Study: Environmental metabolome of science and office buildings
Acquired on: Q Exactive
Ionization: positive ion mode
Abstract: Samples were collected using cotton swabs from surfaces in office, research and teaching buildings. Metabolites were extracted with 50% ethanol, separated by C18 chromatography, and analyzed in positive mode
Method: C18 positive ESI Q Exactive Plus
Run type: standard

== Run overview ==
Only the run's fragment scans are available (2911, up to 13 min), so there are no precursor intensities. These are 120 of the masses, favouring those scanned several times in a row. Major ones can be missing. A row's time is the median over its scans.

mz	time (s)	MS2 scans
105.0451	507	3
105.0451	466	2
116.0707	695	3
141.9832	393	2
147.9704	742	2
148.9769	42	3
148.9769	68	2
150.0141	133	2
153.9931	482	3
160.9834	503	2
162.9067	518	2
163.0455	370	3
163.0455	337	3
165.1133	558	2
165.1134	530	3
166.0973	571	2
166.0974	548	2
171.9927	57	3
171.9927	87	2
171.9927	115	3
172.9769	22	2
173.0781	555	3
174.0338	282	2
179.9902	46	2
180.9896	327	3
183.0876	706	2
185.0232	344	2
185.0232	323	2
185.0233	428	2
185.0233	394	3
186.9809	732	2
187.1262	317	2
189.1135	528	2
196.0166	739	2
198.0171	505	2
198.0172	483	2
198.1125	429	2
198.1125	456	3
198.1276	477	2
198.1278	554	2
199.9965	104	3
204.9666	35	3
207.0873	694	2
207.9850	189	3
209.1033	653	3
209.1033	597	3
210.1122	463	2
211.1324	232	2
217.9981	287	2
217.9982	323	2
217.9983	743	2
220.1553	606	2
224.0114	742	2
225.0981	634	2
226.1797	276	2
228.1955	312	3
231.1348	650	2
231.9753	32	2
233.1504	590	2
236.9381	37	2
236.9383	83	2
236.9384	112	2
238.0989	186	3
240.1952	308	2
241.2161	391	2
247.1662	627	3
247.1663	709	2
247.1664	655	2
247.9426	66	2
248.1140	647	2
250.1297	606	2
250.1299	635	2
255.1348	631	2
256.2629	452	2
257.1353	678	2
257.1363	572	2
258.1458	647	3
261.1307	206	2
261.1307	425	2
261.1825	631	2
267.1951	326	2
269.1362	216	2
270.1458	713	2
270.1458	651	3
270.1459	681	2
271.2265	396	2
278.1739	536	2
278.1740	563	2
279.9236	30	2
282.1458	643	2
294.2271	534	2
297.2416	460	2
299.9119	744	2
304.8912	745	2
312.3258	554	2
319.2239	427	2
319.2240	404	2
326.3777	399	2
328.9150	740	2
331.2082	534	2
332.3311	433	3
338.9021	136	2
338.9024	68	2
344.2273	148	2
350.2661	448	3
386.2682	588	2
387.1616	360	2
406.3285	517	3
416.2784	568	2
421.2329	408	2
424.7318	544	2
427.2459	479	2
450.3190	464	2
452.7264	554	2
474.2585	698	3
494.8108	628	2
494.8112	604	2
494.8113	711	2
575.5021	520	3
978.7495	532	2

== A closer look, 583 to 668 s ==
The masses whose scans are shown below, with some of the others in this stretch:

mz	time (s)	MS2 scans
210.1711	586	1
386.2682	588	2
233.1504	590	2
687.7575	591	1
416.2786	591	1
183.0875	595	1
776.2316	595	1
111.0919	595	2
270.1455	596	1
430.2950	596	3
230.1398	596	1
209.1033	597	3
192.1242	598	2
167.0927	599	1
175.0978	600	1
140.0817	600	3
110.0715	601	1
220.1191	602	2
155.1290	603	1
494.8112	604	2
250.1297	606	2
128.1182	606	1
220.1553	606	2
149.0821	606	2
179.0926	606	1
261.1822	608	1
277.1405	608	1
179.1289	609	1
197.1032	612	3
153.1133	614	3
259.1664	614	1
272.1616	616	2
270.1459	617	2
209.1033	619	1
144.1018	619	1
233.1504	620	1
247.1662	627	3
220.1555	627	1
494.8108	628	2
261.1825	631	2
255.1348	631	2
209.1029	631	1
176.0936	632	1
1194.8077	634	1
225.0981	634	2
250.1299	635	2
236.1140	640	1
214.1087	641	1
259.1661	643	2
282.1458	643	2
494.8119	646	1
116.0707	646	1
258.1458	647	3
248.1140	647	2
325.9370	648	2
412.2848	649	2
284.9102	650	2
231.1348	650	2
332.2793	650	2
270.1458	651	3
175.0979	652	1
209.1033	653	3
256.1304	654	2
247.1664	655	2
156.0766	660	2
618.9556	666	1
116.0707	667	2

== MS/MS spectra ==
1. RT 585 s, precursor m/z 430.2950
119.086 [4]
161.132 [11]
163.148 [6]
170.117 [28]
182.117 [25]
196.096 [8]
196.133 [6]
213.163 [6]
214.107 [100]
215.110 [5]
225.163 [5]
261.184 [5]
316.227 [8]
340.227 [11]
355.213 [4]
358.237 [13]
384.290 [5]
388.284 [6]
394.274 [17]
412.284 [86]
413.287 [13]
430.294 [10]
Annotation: Level 2: C26H39NO4 | [M+H]+ | CCC(C)c1c(O)c(C(=O)C2C3C(C)CC(C)CC3C=CC2C2(C)OC2C)c(O)n1C.
Peak assignments: m/z 119.086 C9H11+ | m/z 161.132 C12H17+ | m/z 163.148 C12H19+ | m/z 170.117 C9H16NO2+ (*c1c(O)c(C(C)CC)n(C)c1O) | m/z 182.117 C10H16NO2+ | m/z 196.096 C10H14NO3+ (*C(=O)c1c(O)c(C(C)CC)n(C)c1O) | m/z 196.133 C11H18NO2+ | m/z 213.163 C16H21+ | m/z 214.107 C10H16NO4+ | m/z 225.163 C17H21+ | m/z 261.184 C17H25O2+ (*C(=O)C1C2C(C)CC(C)CC2C=CC1C1(C)OC1C) | m/z 316.227 C20H30NO2+ | m/z 340.227 C22H30NO2+ (C4H10O2 lost) | m/z 358.237 C22H32NO3+ (*C1C=CC2CC(C)CC(C)C2C1C(=O)c1c(O)c(C(C)CC)n(C)c1O) | m/z 384.290 C25H38NO2+ (CH2O2 lost) | m/z 388.284 C24H38NO3+ (C2H2O lost) | m/z 394.274 C26H36NO2+ (2 H2O lost) | m/z 412.284 C26H38NO3+ (H2O lost) | m/z 430.294 C26H40NO4+ (precursor)

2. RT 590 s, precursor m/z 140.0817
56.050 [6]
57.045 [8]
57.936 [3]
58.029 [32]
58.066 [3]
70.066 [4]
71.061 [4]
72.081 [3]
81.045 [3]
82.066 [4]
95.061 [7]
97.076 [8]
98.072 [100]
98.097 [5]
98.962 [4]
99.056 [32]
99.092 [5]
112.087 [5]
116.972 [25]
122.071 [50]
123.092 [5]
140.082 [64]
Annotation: Composition C6H10N3O+; not identified further. (p = 0.99).
Peak assignments: m/z 56.050 C3H6N+ (C3H4N2O lost) | m/z 57.045 C2H5N2+ (C4H5NO lost) | m/z 58.029 C2H4NO+ (C4H6N2 lost) | m/z 70.066 C4H8N+ (C2H2N2O lost) | m/z 71.061 C3H7N2+ (C3H3NO lost) | m/z 95.061 C5H7N2+ (CH3NO lost) | m/z 97.076 C5H9N2+ (HNCO lost) | m/z 98.072 C4H8N3+ (C2H2O lost) | m/z 99.056 C4H7N2O+ (C2H3N lost) | m/z 112.087 C5H10N3+ (CO lost) | m/z 122.071 C6H8N3+ (H2O lost) | m/z 140.082 C6H10N3O+ (precursor)

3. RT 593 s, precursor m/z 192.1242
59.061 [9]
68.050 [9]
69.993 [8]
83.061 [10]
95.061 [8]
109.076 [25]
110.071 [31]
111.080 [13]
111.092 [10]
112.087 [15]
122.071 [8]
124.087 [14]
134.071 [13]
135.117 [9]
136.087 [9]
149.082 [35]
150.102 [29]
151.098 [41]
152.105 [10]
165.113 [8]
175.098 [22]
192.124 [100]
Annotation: Composition C9H14N5+; not identified further. (p = 0.96).
Peak assignments: m/z 59.061 C2H7N2+ | m/z 68.050 C4H6N+ | m/z 83.061 C4H7N2+ | m/z 95.061 C5H7N2+ (C4H7N3 lost) | m/z 109.076 C6H9N2+ (C3H5N3 lost) | m/z 110.071 C5H8N3+ (C4H6N2 lost) | m/z 111.092 C6H11N2+ (C3H3N3 lost) | m/z 112.087 C5H10N3+ (C4H4N2 lost) | m/z 122.071 C6H8N3+ (C3H6N2 lost) | m/z 124.087 C6H10N3+ (C3H4N2 lost) | m/z 134.071 C7H8N3+ (C2H6N2 lost) | m/z 136.087 C7H10N3+ (C2H4N2 lost) | m/z 149.082 C7H9N4+ (C2H5N lost) | m/z 150.102 C8H12N3+ (CH2N2 lost) | m/z 151.098 C7H11N4+ (C2H3N lost) | m/z 152.105 C7H12N4+• | m/z 165.113 C8H13N4+ (HCN lost) | m/z 175.098 C9H11N4+ (NH3 lost) | m/z 192.124 C9H14N5+ (precursor)

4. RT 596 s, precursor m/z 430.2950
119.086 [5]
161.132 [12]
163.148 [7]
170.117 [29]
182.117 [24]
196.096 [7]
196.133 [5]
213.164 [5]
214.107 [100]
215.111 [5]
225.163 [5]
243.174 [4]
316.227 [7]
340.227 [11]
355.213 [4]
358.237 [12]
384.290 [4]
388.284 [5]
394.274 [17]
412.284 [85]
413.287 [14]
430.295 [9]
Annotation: C26H39NO4, [M+H]+, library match (level 2). SMILES CCC(C)c1c(O)c(C(=O)C2C3C(C)CC(C)CC3C=CC2C2(C)OC2C)c(O)n1C.
Peak assignments: m/z 119.086 C9H11+ | m/z 161.132 C12H17+ | m/z 163.148 C12H19+ | m/z 170.117 C9H16NO2+ (*c1c(O)c(C(C)CC)n(C)c1O) | m/z 182.117 C10H16NO2+ | m/z 196.096 C10H14NO3+ (*C(=O)c1c(O)c(C(C)CC)n(C)c1O) | m/z 196.133 C11H18NO2+ | m/z 213.164 C16H21+ | m/z 214.107 C10H16NO4+ | m/z 225.163 C17H21+ | m/z 243.174 C17H23O+ | m/z 316.227 C20H30NO2+ | m/z 340.227 C22H30NO2+ (C4H10O2 lost) | m/z 358.237 C22H32NO3+ (*C1C=CC2CC(C)CC(C)C2C1C(=O)c1c(O)c(C(C)CC)n(C)c1O) | m/z 384.290 C25H38NO2+ (CH2O2 lost) | m/z 388.284 C24H38NO3+ (C2H2O lost) | m/z 394.274 C26H36NO2+ (2 H2O lost) | m/z 412.284 C26H38NO3+ (H2O lost) | m/z 430.295 C26H40NO4+ (precursor)

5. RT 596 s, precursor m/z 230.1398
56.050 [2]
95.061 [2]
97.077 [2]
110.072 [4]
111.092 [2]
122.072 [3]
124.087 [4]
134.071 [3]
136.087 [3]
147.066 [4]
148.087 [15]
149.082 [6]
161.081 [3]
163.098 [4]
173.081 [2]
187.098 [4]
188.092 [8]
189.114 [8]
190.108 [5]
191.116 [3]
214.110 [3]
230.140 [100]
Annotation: Composition C12H16N5+; not identified further. Another ion of the same compound would help confirm this. (p = 0.92).
Peak assignments: m/z 56.050 C3H6N+ | m/z 95.061 C5H7N2+ | m/z 97.077 C5H9N2+ | m/z 110.072 C5H8N3+ | m/z 111.092 C6H11N2+ | m/z 122.072 C6H8N3+ | m/z 124.087 C6H10N3+ | m/z 134.071 C7H8N3+ (C5H8N2 lost) | m/z 136.087 C7H10N3+ (C5H6N2 lost) | m/z 147.066 C7H7N4+ (C5H9N lost) | m/z 148.087 C8H10N3+ (C4H6N2 lost) | m/z 149.082 C7H9N4+ (C5H7N lost) | m/z 163.098 C8H11N4+ (C4H5N lost) | m/z 187.098 C10H11N4+ (C2H5N lost) | m/z 189.114 C10H13N4+ (C2H3N lost) | m/z 191.116 C9H13N5+• | m/z 214.110 C11H12N5+ (CH4 lost) | m/z 230.140 C12H16N5+ (precursor)

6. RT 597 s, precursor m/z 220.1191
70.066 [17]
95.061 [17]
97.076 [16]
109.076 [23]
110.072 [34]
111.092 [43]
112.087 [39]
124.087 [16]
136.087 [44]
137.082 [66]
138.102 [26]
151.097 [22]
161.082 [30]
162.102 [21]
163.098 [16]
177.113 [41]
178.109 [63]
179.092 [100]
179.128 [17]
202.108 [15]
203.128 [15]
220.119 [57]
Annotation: Tentative composition C10H14N5O+. (p = 0.69).
Peak assignments: m/z 70.066 C4H8N+ | m/z 95.061 C5H7N2+ | m/z 97.076 C5H9N2+ | m/z 109.076 C6H9N2+ | m/z 110.072 C5H8N3+ | m/z 111.092 C6H11N2+ | m/z 112.087 C5H10N3+ | m/z 124.087 C6H10N3+ (C4H4N2O lost) | m/z 136.087 C7H10N3+ (C3H4N2O lost) | m/z 137.082 C6H9N4+ (C4H5NO lost) | m/z 138.102 C7H12N3+ (C3H2N2O lost) | m/z 151.097 C7H11N4+ (C3H3NO lost) | m/z 161.082 C8H9N4+ (C2H5NO lost) | m/z 162.102 C9H12N3+ (CH2N2O lost) | m/z 163.098 C8H11N4+ (C2H3NO lost) | m/z 178.109 C8H12N5+ (C2H2O lost) | m/z 179.092 C8H11N4O+ (C2H3N lost) | m/z 202.108 C10H12N5+ (H2O lost) | m/z 220.119 C10H14N5O+ (precursor)

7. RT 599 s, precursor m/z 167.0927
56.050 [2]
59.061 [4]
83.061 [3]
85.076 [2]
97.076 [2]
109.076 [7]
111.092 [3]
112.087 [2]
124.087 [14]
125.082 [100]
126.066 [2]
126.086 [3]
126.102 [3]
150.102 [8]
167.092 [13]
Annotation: Likely formula C7H10N4O ([M+H]+, ion C7H11N4O+). (p = 0.95). Class: Organonitrogen compounds.
Peak assignments: m/z 59.061 C2H7N2+ | m/z 109.076 C6H9N2+ (CH2N2O lost) | m/z 124.087 C6H10N3+ (HNCO lost) | m/z 125.082 C5H9N4+ (C2H2O lost) | m/z 167.092 C7H11N4O+ (precursor)
Chance of each structure for C7H10N4O [M+H]+: 6% CC(=O)Nc1nc(C)nc(C)n1 (in silico) | 5% CC(=O)Nc1nnc(C)c(C)n1 (in silico) | 4% N-[6-(methylamino)pyrimidin-4-yl]acetamide, CNc1cc(NC(C)=O)ncn1 | 85% something else

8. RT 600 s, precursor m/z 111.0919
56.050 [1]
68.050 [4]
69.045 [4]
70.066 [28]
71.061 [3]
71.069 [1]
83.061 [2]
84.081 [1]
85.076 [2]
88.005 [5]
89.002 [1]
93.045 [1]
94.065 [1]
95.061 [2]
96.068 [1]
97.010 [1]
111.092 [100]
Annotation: Composition C6H11N2+; not identified further. (p = 1.00).
Peak assignments: m/z 68.050 C4H6N+ (C2H5N lost) | m/z 69.045 C3H5N2+ (C3H6 lost) | m/z 70.066 C4H8N+ (C2H3N lost) | m/z 71.061 C3H7N2+ (C3H4 lost) | m/z 83.061 C4H7N2+ (C2H4 lost) | m/z 85.076 C4H9N2+ (C2H2 lost) | m/z 94.065 C6H8N+ (NH3 lost) | m/z 95.061 C5H7N2+ (CH4 lost) | m/z 111.092 C6H11N2+ (precursor)

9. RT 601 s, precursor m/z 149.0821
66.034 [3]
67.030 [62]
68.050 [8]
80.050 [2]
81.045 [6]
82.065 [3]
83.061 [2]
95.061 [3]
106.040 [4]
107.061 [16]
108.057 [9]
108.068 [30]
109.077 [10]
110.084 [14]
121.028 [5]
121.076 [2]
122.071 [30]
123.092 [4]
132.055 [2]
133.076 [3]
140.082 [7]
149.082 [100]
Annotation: Composition C7H9N4+; not identified further. (p = 1.00).
Peak assignments: m/z 66.034 C4H4N+ (C3H5N3 lost) | m/z 67.030 C3H3N2+ (C4H6N2 lost) | m/z 68.050 C4H6N+ (C3H3N3 lost) | m/z 80.050 C5H6N+ (C2H3N3 lost) | m/z 81.045 C4H5N2+ (C3H4N2 lost) | m/z 82.065 C5H8N+ (C2HN3 lost) | m/z 95.061 C5H7N2+ (C2H2N2 lost) | m/z 106.040 C5H4N3+ (C2H5N lost) | m/z 107.061 C6H7N2+ (CH2N2 lost) | m/z 108.057 C5H6N3+ (C2H3N lost) | m/z 108.068 C6H8N2+• | m/z 109.077 C6H9N2+ (CN2 lost) | m/z 122.071 C6H8N3+ (HCN lost) | m/z 149.082 C7H9N4+ (precursor)

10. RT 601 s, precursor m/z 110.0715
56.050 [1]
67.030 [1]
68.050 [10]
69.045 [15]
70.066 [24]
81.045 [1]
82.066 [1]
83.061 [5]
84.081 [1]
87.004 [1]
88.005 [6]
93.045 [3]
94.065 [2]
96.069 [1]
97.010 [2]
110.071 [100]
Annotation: Composition C5H8N3+; not identified further. (p = 1.00).
Peak assignments: m/z 56.050 C3H6N+ (C2H2N2 lost) | m/z 68.050 C4H6N+ (CH2N2 lost) | m/z 69.045 C3H5N2+ (C2H3N lost) | m/z 70.066 C4H8N+ (CN2 lost) | m/z 83.061 C4H7N2+ (HCN lost) | m/z 93.045 C5H5N2+ (NH3 lost) | m/z 110.071 C5H8N3+ (precursor)

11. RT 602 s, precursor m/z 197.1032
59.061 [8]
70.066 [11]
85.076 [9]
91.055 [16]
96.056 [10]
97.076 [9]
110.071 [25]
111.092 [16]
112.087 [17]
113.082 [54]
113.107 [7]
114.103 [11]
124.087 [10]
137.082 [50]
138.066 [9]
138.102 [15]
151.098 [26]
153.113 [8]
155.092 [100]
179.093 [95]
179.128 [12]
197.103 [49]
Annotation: Composition C8H13N4O2+; not identified further. (p = 0.99).
Peak assignments: m/z 59.061 C2H7N2+ | m/z 70.066 C4H8N+ | m/z 85.076 C4H9N2+ | m/z 96.056 C4H6N3+ | m/z 97.076 C5H9N2+ | m/z 110.071 C5H8N3+ (C3H5NO2 lost) | m/z 111.092 C6H11N2+ (C2H2N2O2 lost) | m/z 112.087 C5H10N3+ (C3H3NO2 lost) | m/z 113.082 C4H9N4+ (C4H4O2 lost) | m/z 113.107 C6H13N2+ (C2N2O2 lost) | m/z 114.103 C5H12N3+ (C3HNO2 lost) | m/z 124.087 C6H10N3+ (C2H3NO2 lost) | m/z 137.082 C6H9N4+ (C2H4O2 lost) | m/z 138.066 C6H8N3O+ (C2H5NO lost) | m/z 138.102 C7H12N3+ (CHNO2 lost) | m/z 151.098 C7H11N4+ (CH2O2 lost) | m/z 153.113 C7H13N4+ (CO2 lost) | m/z 155.092 C6H11N4O+ (C2H2O lost) | m/z 179.093 C8H11N4O+ (H2O lost) | m/z 197.103 C8H13N4O2+ (precursor)

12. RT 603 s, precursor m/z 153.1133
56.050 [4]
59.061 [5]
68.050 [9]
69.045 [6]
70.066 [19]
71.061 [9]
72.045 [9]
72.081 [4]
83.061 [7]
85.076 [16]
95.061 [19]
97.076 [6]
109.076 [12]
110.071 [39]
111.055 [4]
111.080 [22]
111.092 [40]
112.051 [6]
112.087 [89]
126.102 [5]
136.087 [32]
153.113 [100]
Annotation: Composition C7H13N4+; not identified further. (p = 1.00).
Peak assignments: m/z 56.050 C3H6N+ (C4H7N3 lost) | m/z 59.061 C2H7N2+ (C5H6N2 lost) | m/z 68.050 C4H6N+ (C3H7N3 lost) | m/z 69.045 C3H5N2+ (C4H8N2 lost) | m/z 70.066 C4H8N+ (C3H5N3 lost) | m/z 71.061 C3H7N2+ (C4H6N2 lost) | m/z 72.081 C4H10N+ (C3H3N3 lost) | m/z 83.061 C4H7N2+ (C3H6N2 lost) | m/z 85.076 C4H9N2+ (C3H4N2 lost) | m/z 95.061 C5H7N2+ (C2H6N2 lost) | m/z 97.076 C5H9N2+ (C2H4N2 lost) | m/z 109.076 C6H9N2+ (CH4N2 lost) | m/z 110.071 C5H8N3+ (C2H5N lost) | m/z 111.092 C6H11N2+ (CH2N2 lost) | m/z 112.087 C5H10N3+ (C2H3N lost) | m/z 126.102 C6H12N3+ (HCN lost) | m/z 136.087 C7H10N3+ (NH3 lost) | m/z 153.113 C7H13N4+ (precursor)

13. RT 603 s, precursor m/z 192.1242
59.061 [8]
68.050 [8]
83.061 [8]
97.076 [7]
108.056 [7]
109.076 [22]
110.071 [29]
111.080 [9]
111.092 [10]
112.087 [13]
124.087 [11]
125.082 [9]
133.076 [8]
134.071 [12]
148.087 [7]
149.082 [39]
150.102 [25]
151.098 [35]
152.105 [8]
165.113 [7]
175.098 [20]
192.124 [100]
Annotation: Composition C9H14N5+; not identified further. (p = 0.98).
Peak assignments: m/z 59.061 C2H7N2+ | m/z 68.050 C4H6N+ | m/z 83.061 C4H7N2+ | m/z 97.076 C5H9N2+ (C4H5N3 lost) | m/z 108.056 C5H6N3+ (C4H8N2 lost) | m/z 109.076 C6H9N2+ (C3H5N3 lost) | m/z 110.071 C5H8N3+ (C4H6N2 lost) | m/z 111.092 C6H11N2+ (C3H3N3 lost) | m/z 112.087 C5H10N3+ (C4H4N2 lost) | m/z 124.087 C6H10N3+ (C3H4N2 lost) | m/z 125.082 C5H9N4+ (C4H5N lost) | m/z 133.076 C8H9N2+ (CH5N3 lost) | m/z 134.071 C7H8N3+ (C2H6N2 lost) | m/z 148.087 C8H10N3+ (CH4N2 lost) | m/z 149.082 C7H9N4+ (C2H5N lost) | m/z 150.102 C8H12N3+ (CH2N2 lost) | m/z 151.098 C7H11N4+ (C2H3N lost) | m/z 165.113 C8H13N4+ (HCN lost) | m/z 175.098 C9H11N4+ (NH3 lost) | m/z 192.124 C9H14N5+ (precursor)

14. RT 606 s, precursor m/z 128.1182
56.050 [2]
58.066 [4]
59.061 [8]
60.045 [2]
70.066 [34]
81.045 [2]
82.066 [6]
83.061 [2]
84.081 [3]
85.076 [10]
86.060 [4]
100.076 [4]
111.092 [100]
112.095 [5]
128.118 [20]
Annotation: Composition C6H14N3+; not identified further. (p = 1.00).
Peak assignments: m/z 58.066 C3H8N+ (C3H6N2 lost) | m/z 59.061 C2H7N2+ (C4H7N lost) | m/z 70.066 C4H8N+ (C2H6N2 lost) | m/z 82.066 C5H8N+ (CH6N2 lost) | m/z 85.076 C4H9N2+ (C2H5N lost) | m/z 111.092 C6H11N2+ (NH3 lost) | m/z 128.118 C6H14N3+ (precursor)
Chance of each structure for C6H13N3 [M+H]+: 10% 2-(2-methyl-4,5-dihydroimidazol-1-yl)ethanamine, CC1=NCCN1CCN | 90% something else

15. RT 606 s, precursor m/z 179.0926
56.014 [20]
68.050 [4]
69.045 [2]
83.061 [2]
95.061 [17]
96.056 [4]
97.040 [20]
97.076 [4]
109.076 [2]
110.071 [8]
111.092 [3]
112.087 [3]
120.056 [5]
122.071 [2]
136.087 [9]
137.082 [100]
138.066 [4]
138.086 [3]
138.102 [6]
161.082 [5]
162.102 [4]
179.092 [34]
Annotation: Composition C8H11N4O+; not identified further. (p = 0.97).
Peak assignments: m/z 56.014 C2H2NO+ | m/z 95.061 C5H7N2+ (C3H4N2O lost) | m/z 96.056 C4H6N3+ (C4H5NO lost) | m/z 97.040 C4H5N2O+ (C4H6N2 lost) | m/z 110.071 C5H8N3+ (C3H3NO lost) | m/z 120.056 C6H6N3+ (C2H5NO lost) | m/z 136.087 C7H10N3+ (HNCO lost) | m/z 137.082 C6H9N4+ (C2H2O lost) | m/z 138.066 C6H8N3O+ (C2H3N lost) | m/z 161.082 C8H9N4+ (H2O lost) | m/z 179.092 C8H11N4O+ (precursor)

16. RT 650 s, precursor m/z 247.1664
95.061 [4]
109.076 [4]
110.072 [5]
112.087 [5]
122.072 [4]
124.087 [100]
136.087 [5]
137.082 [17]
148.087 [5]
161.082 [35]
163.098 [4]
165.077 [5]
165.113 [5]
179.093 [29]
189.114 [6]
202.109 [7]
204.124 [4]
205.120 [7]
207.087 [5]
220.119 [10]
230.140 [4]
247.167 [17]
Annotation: Tentative composition C12H19N6+. Another ion of the same compound would help confirm this. (p = 0.86).
Peak assignments: m/z 110.072 C5H8N3+ | m/z 112.087 C5H10N3+ | m/z 122.072 C6H8N3+ | m/z 124.087 C6H10N3+ | m/z 136.087 C7H10N3+ | m/z 137.082 C6H9N4+ | m/z 148.087 C8H10N3+ (C4H9N3 lost) | m/z 161.082 C8H9N4+ (C4H10N2 lost) | m/z 163.098 C8H11N4+ (C4H8N2 lost) | m/z 165.113 C8H13N4+ (C4H6N2 lost) | m/z 189.114 C10H13N4+ (C2H6N2 lost) | m/z 202.109 C10H12N5+ (C2H7N lost) | m/z 205.120 C9H13N6+ (C3H6 lost) | m/z 247.167 C12H19N6+ (precursor)

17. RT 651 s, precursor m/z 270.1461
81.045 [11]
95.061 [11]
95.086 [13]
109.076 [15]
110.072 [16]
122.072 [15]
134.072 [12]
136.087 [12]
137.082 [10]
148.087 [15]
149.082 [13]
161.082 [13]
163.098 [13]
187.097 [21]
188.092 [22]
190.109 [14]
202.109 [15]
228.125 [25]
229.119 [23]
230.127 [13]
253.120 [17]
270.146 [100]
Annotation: Losses from the precursor: NH3 to 253.120. Low-mass fragments fit 161.082 C8H9N4+, 148.087 C8H10N3+, 136.087 C7H10N3+, 134.072 C7H8N3+, 122.072 C6H8N3+, 109.076 C6H9N2+, 95.086 C7H11+, 95.061 C5H7N2+, 81.045 C4H5N2+. No confident formula. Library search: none.

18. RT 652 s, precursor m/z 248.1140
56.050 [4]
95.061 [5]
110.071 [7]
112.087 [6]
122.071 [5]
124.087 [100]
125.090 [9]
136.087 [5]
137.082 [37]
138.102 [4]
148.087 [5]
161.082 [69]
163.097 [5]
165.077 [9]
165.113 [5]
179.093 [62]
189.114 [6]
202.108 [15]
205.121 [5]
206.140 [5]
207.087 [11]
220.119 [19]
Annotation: Tentative composition C11H14N5O2+. (p = 0.61).
Peak assignments: m/z 56.050 C3H6N+ | m/z 95.061 C5H7N2+ | m/z 110.071 C5H8N3+ | m/z 112.087 C5H10N3+ | m/z 122.071 C6H8N3+ | m/z 124.087 C6H10N3+ | m/z 136.087 C7H10N3+ | m/z 137.082 C6H9N4+ | m/z 138.102 C7H12N3+ | m/z 148.087 C8H10N3+ | m/z 161.082 C8H9N4+ (C3H5NO2 lost) | m/z 163.097 C8H11N4+ (C3H3NO2 lost) | m/z 165.077 C7H9N4O+ (C4H5NO lost) | m/z 165.113 C8H13N4+ (C3HNO2 lost) | m/z 179.093 C8H11N4O+ (C3H3NO lost) | m/z 189.114 C10H13N4+ (CHNO2 lost) | m/z 202.108 C10H12N5+ (CH2O2 lost) | m/z 207.087 C9H11N4O2+ (C2H3N lost) | m/z 220.119 C10H14N5O+ (CO lost)

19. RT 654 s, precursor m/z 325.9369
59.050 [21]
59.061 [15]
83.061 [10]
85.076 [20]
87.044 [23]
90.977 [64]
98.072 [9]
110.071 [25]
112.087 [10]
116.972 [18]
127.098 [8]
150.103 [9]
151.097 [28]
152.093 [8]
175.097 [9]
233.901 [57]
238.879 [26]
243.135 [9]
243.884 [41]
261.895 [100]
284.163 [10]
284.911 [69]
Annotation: Likely inorganic or metal-containing ion. A better scan would help confirm this. (p = 0.78)

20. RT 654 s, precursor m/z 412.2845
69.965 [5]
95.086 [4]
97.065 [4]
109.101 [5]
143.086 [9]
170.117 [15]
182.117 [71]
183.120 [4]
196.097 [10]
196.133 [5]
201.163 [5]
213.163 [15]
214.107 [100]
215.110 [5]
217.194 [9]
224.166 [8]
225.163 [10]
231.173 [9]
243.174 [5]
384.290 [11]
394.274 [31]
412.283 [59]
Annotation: Composition C26H38NO3+; not identified further. (p = 0.99). Class: Prenol lipids.
Peak assignments: m/z 95.086 C7H11+ | m/z 97.065 C6H9O+ | m/z 109.101 C8H13+ | m/z 143.086 C11H11+ | m/z 170.117 C9H16NO2+ | m/z 182.117 C10H16NO2+ | m/z 196.097 C10H14NO3+ | m/z 196.133 C11H18NO2+ | m/z 201.163 C15H21+ | m/z 213.163 C16H21+ | m/z 217.194 C16H25+ | m/z 224.166 C13H22NO2+ | m/z 225.163 C17H21+ | m/z 243.174 C17H23O+ | m/z 384.290 C25H38NO2+ (CO lost) | m/z 394.274 C26H36NO2+ (H2O lost) | m/z 412.283 C26H38NO3+ (precursor)

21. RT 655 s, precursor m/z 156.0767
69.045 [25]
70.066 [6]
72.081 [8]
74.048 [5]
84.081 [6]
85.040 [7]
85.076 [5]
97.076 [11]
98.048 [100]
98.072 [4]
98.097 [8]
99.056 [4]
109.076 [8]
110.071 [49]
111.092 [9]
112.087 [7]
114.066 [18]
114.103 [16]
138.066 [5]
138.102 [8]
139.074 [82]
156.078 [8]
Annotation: [M+H]+ of C6H9N3O2, probably histidine, NC(Cc1c[nH]cn1)C(=O)O. (p = 0.76).
Peak assignments: m/z 69.045 C3H5N2+ (C3H5NO2 lost) | m/z 70.066 C4H8N+ (C2H2N2O2 lost) | m/z 72.081 C4H10N+ (C2N2O2 lost) | m/z 84.081 C5H10N+ (CN2O2 lost) | m/z 85.040 C3H5N2O+ (C3H5NO lost) | m/z 85.076 C4H9N2+ (C2HNO2 lost) | m/z 97.076 C5H9N2+ (CHNO2 lost) | m/z 98.072 C4H8N3+ (C2H2O2 lost) | m/z 99.056 C4H7N2O+ (C2H3NO lost) | m/z 110.071 C5H8N3+ histidine immonium | m/z 112.087 C5H10N3+ (CO2 lost) | m/z 114.066 C4H8N3O+ (C2H2O lost) | m/z 138.066 C6H8N3O+ (H2O lost) | m/z 139.074 C6H9N3O+• | m/z 156.078 C6H10N3O2+ (precursor)
Chance of each structure for C6H9N3O2 [M+H]+: 76% histidine, NC(Cc1c[nH]cn1)C(=O)O | 24% something else

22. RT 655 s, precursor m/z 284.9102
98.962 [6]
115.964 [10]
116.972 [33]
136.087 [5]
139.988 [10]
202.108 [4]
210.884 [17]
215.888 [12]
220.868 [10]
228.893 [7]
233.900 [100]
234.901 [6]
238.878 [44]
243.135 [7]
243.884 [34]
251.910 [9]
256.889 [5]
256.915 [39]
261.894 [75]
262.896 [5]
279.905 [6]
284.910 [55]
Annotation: Likely inorganic or metal-containing ion. A better scan would help confirm this. (p = 0.78)

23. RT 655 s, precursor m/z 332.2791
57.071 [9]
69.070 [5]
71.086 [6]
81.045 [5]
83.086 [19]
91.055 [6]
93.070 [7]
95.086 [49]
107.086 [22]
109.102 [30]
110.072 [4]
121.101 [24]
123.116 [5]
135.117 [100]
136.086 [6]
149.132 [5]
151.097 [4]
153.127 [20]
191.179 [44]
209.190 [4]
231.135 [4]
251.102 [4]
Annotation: Likely formula C18H34O4 ([M+NH4]+, ion C18H38NO4+). (p = 0.87).
Peak assignments: m/z 57.071 C4H9+ | m/z 69.070 C5H9+ | m/z 71.086 C5H11+ | m/z 83.086 C6H11+ | m/z 91.055 C7H7+ | m/z 93.070 C7H9+ | m/z 95.086 C7H11+ | m/z 107.086 C8H11+ | m/z 109.102 C8H13+ | m/z 121.101 C9H13+ | m/z 123.116 C9H15+ | m/z 135.117 C10H15+ | m/z 149.132 C11H17+ | m/z 151.097 C6H15O4+ | m/z 153.127 C10H17O+
Chance of each structure for C18H34O4 [M+NH4]+: 18% CC(C)CC(C)(C#CC(C)(CC(C)C)OCCO)OCCO | 82% something else

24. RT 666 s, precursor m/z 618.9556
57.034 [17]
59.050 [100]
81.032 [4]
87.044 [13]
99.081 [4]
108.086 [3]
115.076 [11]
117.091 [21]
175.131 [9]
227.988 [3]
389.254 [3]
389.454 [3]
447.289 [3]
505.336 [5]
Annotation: Low-mass fragments fit 115.076 C6H11O2+, 87.044 C4H7O2+, 59.050 C3H7O+, 57.034 C3H5O+. No confident formula. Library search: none.

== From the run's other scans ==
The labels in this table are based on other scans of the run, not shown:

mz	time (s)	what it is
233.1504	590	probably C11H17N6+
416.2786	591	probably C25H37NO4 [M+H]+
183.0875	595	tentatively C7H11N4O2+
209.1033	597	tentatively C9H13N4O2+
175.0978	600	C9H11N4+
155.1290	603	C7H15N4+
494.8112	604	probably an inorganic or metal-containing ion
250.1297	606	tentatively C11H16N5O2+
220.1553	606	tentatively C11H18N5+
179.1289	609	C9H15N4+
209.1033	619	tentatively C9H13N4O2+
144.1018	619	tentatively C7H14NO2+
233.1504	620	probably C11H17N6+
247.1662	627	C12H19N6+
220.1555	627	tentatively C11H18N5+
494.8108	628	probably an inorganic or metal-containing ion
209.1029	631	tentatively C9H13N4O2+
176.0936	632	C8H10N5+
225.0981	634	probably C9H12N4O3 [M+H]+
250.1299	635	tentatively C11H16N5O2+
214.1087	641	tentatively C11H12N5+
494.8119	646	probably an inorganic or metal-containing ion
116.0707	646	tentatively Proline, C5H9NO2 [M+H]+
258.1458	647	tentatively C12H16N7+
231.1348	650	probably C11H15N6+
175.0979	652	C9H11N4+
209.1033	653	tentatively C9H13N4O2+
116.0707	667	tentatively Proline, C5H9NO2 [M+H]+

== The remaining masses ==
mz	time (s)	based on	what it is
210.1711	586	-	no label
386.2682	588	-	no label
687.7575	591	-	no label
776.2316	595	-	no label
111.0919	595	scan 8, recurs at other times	C6H11N2+ (perhaps background, or a peak's tail)
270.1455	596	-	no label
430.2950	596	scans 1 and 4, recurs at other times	putatively CCC(C)c1c(O)c(C(=O)C2C3C(C)CC(C)CC3C=CC2C2(C)OC2C)c(O)n1C, C26H39NO4 [M+H]+ (perhaps background, or a peak's tail)
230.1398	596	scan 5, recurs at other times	probably C12H16N5+ (perhaps background, or a peak's tail)
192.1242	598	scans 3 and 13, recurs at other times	C9H14N5+ (perhaps background, or a peak's tail)
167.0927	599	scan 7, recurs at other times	probably C7H10N4O [M+H]+ (perhaps background, or a peak's tail)
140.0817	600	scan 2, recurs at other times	C6H10N3O+ (perhaps background, or a peak's tail)
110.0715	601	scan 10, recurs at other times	C5H8N3+ (perhaps background, or a peak's tail)
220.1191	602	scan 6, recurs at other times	tentatively C10H14N5O+ (perhaps background, or a peak's tail)
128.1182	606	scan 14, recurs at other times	C6H14N3+ (perhaps background, or a peak's tail)
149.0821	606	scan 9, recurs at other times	C7H9N4+ (perhaps background, or a peak's tail)
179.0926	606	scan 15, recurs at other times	C8H11N4O+ (perhaps background, or a peak's tail)
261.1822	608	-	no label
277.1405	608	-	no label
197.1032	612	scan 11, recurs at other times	C8H13N4O2+ (perhaps background, or a peak's tail)
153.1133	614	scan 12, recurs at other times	C7H13N4+ (perhaps background, or a peak's tail)
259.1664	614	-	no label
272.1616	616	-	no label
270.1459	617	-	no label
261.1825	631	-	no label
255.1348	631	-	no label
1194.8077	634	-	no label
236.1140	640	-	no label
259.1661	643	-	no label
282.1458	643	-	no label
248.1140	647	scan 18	tentatively C11H14N5O2+
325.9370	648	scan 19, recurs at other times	probably an inorganic or metal-containing ion (perhaps background, or a peak's tail)
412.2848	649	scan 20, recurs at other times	C26H38NO3+ (perhaps background, or a peak's tail)
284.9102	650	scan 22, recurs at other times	probably an inorganic or metal-containing ion (perhaps background, or a peak's tail)
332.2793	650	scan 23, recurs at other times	probably C18H34O4 [M+NH4]+ (perhaps background, or a peak's tail)
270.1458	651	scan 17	no label
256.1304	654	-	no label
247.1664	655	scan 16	tentatively C12H19N6+
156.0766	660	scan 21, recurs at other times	likely histidine, C6H9N3O2 [M+H]+ (perhaps background, or a peak's tail)
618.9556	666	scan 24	no label